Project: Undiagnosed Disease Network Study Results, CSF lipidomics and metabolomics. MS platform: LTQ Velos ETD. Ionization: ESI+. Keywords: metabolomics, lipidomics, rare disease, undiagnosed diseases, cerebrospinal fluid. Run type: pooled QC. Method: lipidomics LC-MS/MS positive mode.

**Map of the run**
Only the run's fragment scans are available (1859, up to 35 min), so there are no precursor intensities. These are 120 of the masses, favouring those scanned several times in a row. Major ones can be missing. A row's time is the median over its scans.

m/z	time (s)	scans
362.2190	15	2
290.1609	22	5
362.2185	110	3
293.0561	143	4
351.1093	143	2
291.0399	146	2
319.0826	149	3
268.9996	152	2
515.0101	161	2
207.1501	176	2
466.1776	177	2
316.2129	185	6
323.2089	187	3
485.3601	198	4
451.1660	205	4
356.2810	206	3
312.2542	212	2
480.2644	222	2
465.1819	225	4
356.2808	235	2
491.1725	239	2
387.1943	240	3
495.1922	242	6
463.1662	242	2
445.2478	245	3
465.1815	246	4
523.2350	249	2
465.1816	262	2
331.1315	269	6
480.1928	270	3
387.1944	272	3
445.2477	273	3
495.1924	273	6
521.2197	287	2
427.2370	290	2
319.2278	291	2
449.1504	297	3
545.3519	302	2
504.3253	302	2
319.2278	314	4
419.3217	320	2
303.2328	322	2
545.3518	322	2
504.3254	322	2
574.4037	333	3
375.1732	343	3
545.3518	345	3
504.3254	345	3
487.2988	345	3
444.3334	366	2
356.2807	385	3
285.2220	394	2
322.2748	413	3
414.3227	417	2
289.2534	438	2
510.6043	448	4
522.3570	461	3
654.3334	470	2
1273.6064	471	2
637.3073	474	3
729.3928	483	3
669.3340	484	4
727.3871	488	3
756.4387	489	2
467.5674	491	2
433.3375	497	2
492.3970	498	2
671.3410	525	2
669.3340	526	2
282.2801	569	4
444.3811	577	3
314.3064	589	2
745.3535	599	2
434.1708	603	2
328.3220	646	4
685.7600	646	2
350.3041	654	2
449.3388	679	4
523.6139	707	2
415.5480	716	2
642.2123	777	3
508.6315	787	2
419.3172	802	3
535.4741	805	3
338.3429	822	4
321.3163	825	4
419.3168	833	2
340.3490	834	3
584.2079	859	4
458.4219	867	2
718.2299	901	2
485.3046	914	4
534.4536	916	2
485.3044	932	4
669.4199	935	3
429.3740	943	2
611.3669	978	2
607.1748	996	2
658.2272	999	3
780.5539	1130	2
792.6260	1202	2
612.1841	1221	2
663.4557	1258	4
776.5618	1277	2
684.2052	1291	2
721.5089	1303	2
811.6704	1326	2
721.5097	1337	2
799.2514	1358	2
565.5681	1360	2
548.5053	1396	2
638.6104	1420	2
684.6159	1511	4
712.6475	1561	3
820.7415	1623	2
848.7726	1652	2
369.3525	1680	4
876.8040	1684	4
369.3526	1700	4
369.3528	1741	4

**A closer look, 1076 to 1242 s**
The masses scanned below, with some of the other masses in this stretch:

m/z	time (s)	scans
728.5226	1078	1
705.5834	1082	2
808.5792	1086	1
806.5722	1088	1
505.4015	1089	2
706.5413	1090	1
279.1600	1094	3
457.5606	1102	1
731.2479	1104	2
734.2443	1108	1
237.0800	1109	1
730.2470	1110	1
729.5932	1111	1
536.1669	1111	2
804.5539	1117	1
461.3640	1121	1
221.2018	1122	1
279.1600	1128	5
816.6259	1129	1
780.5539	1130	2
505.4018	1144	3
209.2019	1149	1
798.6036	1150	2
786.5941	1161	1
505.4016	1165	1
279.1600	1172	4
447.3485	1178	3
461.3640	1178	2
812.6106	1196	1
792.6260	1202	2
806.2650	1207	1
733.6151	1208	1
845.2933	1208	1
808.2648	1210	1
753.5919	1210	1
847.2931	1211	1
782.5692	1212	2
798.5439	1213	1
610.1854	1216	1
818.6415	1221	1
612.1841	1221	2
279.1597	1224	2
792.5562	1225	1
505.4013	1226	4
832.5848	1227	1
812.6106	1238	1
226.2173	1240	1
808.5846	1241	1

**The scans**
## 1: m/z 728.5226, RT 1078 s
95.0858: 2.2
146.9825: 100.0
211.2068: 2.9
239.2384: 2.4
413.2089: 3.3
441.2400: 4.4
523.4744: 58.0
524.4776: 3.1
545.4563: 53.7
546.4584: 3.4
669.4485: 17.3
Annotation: Ion C38H76NNaO8P+, likely [M+Na]+ of C38H76NO8P; structure open. Class: Glycerophospholipids.
Peaks: 669.4485: C35H67NaO8P+ | 545.4563: C33H62NaO4+ | 523.4744: C33H63O4+ | 441.2400: C21H39NaO6P+ | 146.9825: C2H5NaO4P+

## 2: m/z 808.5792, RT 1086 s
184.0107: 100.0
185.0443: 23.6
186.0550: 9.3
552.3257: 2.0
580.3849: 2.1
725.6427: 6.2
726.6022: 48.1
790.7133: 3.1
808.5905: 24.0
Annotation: Tentative composition C46H81NO8P+. What was isolated is the M+2 isotope of that ion.

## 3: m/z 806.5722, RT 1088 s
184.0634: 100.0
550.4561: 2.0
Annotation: Tentative composition C46H81NO8P+. This scan alone may not settle the call.

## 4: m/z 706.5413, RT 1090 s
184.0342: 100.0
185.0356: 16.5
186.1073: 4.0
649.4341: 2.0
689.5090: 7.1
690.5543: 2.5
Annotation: Tentative composition C38H77NO8P+. Another ion of the same compound would help confirm this.

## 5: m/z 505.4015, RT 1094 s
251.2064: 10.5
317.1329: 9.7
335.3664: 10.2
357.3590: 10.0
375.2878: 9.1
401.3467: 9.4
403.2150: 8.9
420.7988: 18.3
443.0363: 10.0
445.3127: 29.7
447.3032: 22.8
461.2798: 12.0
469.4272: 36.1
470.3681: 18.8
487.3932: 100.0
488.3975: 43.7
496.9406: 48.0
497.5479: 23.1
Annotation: Tentative composition C30H53N2O4+.

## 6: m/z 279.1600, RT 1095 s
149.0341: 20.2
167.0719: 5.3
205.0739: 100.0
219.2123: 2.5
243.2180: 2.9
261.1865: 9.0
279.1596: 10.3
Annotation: Ion formula C16H23O4+; adduct and structure open. This scan alone may not settle the call. Some main peaks are unassigned, so the spectrum may be mixed.

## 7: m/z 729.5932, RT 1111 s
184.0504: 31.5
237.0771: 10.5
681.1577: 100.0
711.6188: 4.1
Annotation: Tentative composition C41H82N2O6P+. This scan alone may not settle the call. Some main peaks are unassigned, so the spectrum may be mixed.

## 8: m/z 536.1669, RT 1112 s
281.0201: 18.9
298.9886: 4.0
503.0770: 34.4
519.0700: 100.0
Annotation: Likely siloxane background ion. This scan alone may not settle the call.

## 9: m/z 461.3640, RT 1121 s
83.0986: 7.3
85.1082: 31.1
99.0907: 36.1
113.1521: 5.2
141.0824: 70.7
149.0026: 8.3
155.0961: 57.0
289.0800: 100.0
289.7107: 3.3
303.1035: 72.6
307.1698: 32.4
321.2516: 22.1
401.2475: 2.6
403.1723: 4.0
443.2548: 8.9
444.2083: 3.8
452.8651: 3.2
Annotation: Ion formula C29H49O4+; adduct and structure open. This scan alone may not settle the call. Some main peaks are unassigned, so the spectrum may be mixed.

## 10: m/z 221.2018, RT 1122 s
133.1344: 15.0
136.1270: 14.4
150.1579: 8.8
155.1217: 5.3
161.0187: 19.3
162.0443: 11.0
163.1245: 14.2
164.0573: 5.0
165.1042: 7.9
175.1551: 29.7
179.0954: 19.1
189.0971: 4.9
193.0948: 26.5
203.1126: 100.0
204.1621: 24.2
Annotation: Formula: undetermined. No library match.

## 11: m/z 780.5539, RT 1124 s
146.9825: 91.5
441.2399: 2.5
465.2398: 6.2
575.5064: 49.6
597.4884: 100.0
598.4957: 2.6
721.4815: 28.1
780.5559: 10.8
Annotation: Ion C42H80NNaO8P+, likely [M+Na]+ of C42H80NO8P; structure open. Class: Glycerophospholipids.
Peaks: 780.5559: precursor | 721.4815: C39H71NaO8P+ | 575.5064: C37H67O4+ | 465.2398: C23H39NaO6P+ | 146.9825: C2H5NaO4P+

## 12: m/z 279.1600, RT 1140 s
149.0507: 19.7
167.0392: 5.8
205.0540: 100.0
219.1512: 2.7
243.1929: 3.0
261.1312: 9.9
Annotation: Ion formula C16H23O4+; adduct and structure open. This scan alone may not settle the call. Some main peaks are unassigned, so the spectrum may be mixed.

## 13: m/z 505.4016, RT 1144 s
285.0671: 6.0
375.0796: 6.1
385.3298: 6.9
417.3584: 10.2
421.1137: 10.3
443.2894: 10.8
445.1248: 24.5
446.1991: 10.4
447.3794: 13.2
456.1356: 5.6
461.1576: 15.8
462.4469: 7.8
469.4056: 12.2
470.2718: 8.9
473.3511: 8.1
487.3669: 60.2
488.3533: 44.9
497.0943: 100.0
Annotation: Tentative composition C30H53N2O4+. This scan alone may not settle the call.

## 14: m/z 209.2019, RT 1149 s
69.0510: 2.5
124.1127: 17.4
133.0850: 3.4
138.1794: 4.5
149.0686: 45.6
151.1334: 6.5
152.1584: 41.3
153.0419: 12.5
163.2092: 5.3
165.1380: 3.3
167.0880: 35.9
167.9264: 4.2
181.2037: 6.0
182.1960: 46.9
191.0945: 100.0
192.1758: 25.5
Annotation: Ion formula C13H25N2+; adduct and structure open. This scan alone may not settle the call.

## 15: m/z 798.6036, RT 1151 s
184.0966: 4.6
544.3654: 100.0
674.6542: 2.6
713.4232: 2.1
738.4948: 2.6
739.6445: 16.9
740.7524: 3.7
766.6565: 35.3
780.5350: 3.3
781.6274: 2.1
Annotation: Ion formula C45H85NO8P+; adduct and structure open. This scan alone may not settle the call. Some main peaks are unassigned, so the spectrum may be mixed.

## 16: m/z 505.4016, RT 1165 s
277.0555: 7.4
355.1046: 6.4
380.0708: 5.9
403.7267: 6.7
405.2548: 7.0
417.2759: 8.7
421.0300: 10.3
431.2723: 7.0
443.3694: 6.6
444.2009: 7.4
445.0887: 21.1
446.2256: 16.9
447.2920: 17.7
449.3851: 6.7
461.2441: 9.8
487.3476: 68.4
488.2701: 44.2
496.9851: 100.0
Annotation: Tentative composition C30H53N2O4+. This scan alone may not settle the call.

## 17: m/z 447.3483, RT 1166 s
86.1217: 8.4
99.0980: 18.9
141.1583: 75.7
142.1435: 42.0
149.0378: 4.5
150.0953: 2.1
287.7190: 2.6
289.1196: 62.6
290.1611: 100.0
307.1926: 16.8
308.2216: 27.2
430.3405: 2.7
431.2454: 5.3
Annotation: Tentative composition C28H47O4+. Some main peaks are unassigned, so the spectrum may be mixed.

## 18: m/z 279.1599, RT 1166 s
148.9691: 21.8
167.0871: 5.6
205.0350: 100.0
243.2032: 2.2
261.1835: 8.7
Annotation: Tentative composition C16H23O4+. Some main peaks are unassigned, so the spectrum may be mixed.

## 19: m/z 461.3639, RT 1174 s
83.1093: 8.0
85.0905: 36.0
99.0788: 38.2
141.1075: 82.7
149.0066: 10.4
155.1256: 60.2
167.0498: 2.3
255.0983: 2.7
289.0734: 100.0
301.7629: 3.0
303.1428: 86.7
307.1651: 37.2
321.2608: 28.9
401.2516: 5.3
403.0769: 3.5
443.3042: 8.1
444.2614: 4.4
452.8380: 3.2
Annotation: Ion formula C29H49O4+; adduct and structure open. This scan alone may not settle the call. Some main peaks are unassigned, so the spectrum may be mixed.

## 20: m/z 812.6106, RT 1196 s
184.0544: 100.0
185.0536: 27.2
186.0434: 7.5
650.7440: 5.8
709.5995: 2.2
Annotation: Tentative composition C46H85NO8P+. What was isolated is the M+2 isotope of that ion.

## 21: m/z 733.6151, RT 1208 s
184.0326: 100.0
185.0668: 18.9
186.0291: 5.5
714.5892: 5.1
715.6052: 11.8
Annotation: Tentative composition C42H86O7P+. This scan alone may not settle the call. Some main peaks are unassigned, so the spectrum may be mixed.

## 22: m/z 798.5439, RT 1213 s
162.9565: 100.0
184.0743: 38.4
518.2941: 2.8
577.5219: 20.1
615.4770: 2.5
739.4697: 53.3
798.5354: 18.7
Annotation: Ion C42H82KNO8P+, likely [M+K]+ of C42H82NO8P; structure open. Class: Glycerophospholipids.
Peaks: 798.5354: precursor | 739.4697: C39H73KO8P+ | 577.5219: C37H69O4+ | 162.9565: C2H5KO4P+

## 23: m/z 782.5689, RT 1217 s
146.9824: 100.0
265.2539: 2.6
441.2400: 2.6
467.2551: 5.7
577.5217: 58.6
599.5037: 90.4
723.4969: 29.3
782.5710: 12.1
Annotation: Appears at about the same time as scan 22, and together they fit one molecule, C42H82NO8P, as [M+K]+ there and [M+Na]+ here. [M+Na]+ of PC 34:1, C42H82NO8P.
Peaks: 782.5710: precursor | 723.4969: C39H73NaO8P+ | 577.5217: C37H69O4+ | 467.2551: C23H41NaO6P+ | 146.9824: C2H5NaO4P+

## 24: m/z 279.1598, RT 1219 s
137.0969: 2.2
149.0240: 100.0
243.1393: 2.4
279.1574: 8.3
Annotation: [M+H]+ of C16H22O4; a weak lead is Dibutyl phthalate, CCCCOC(=O)c1ccccc1C(=O)OCCCC or something close to it. Class: Benzene and substituted derivatives.
Peaks: 279.1574: precursor | 149.0240: C8H5O3+

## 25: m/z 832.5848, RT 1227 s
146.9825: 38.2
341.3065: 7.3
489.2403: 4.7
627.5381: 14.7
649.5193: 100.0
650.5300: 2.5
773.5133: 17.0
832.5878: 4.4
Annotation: Tentatively the lipid PC 38:4 (C46H84NO8P, [M+Na]+).
Peaks: 832.5878: precursor | 773.5133: C43H75NaO8P+ | 627.5381: C41H71O4+ | 489.2403: C25H39NaO6P+ | 341.3065: C21H41O3+ | 146.9825: C2H5NaO4P+

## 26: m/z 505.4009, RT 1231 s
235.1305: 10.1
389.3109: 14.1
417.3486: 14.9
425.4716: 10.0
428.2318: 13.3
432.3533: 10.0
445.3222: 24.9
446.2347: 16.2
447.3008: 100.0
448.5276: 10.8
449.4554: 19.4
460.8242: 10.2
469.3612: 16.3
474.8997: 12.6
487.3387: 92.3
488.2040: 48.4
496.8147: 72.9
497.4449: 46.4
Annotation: Tentative composition C30H53N2O4+. This scan alone may not settle the call.

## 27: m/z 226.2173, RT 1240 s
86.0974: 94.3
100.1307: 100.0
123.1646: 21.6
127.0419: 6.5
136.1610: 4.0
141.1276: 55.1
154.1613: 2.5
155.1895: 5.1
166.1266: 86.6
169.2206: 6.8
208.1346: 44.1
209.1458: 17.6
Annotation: Fragments with one fitting formula: 141.1276 C9H17O+, 86.0974 C5H12N+. Formula: undetermined. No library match.

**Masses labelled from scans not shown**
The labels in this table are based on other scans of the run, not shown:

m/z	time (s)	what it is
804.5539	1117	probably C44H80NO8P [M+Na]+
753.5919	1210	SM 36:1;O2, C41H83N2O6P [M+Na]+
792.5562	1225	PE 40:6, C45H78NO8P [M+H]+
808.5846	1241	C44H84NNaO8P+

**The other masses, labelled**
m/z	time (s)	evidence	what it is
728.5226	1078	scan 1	probably C38H76NO8P [M+Na]+
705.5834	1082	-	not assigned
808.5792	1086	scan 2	perhaps an isotope peak of C46H81NO8P+
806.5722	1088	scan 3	tentatively C46H81NO8P+
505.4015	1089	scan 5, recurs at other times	tentatively C30H53N2O4+ (perhaps background, or a peak's tail)
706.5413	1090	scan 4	tentatively C38H77NO8P+
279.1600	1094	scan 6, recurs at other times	probably C16H23O4+ (the spectrum may be mixed) (perhaps background, or a peak's tail)
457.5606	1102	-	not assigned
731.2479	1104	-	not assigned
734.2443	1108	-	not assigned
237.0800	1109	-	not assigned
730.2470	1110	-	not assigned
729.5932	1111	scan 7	tentatively C41H82N2O6P+ (the spectrum may be mixed)
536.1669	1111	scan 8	probably a siloxane background ion
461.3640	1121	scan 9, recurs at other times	probably C29H49O4+ (the spectrum may be mixed) (perhaps background, or a peak's tail)
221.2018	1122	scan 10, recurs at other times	not assigned (perhaps background, or a peak's tail)
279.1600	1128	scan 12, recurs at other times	probably C16H23O4+ (the spectrum may be mixed) (perhaps background, or a peak's tail)
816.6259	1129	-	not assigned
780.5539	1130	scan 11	probably C42H80NO8P [M+Na]+
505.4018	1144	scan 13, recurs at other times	tentatively C30H53N2O4+ (perhaps background, or a peak's tail)
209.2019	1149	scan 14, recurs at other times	probably C13H25N2+ (perhaps background, or a peak's tail)
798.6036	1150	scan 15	probably C45H85NO8P+ (the spectrum may be mixed)
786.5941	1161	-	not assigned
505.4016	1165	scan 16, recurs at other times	tentatively C30H53N2O4+ (perhaps background, or a peak's tail)
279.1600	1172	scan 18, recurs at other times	tentatively C16H23O4+ (the spectrum may be mixed) (perhaps background, or a peak's tail)
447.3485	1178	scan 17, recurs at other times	tentatively C28H47O4+ (the spectrum may be mixed) (perhaps background, or a peak's tail)
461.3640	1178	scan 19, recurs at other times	probably C29H49O4+ (the spectrum may be mixed) (perhaps background, or a peak's tail)
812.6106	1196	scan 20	perhaps an isotope peak of C46H85NO8P+
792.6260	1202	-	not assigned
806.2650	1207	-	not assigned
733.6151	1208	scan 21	tentatively C42H86O7P+ (the spectrum may be mixed)
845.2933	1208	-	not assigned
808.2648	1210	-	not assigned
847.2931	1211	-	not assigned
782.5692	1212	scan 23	PC 34:1, C42H82NO8P [M+Na]+
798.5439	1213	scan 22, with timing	probably [M+K]+ of the molecule that gives 782.5692 (PC 34:1)
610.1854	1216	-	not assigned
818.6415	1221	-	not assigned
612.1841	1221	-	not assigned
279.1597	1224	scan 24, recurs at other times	tentatively Dibutyl phthalate or an isomer, C16H22O4 [M+H]+, usually a lab contaminant (perhaps background, or a peak's tail)
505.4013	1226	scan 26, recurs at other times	tentatively C30H53N2O4+ (perhaps background, or a peak's tail)
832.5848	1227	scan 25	tentatively PC 38:4, C46H84NO8P [M+Na]+
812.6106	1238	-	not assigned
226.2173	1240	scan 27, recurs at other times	not assigned (perhaps background, or a peak's tail)

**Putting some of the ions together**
- At 1212 s, 2 masses probably come from one molecule, PC 34:1 (C42H82NO8P): 782.5692 [M+Na]+ and 798.5439 [M+K]+.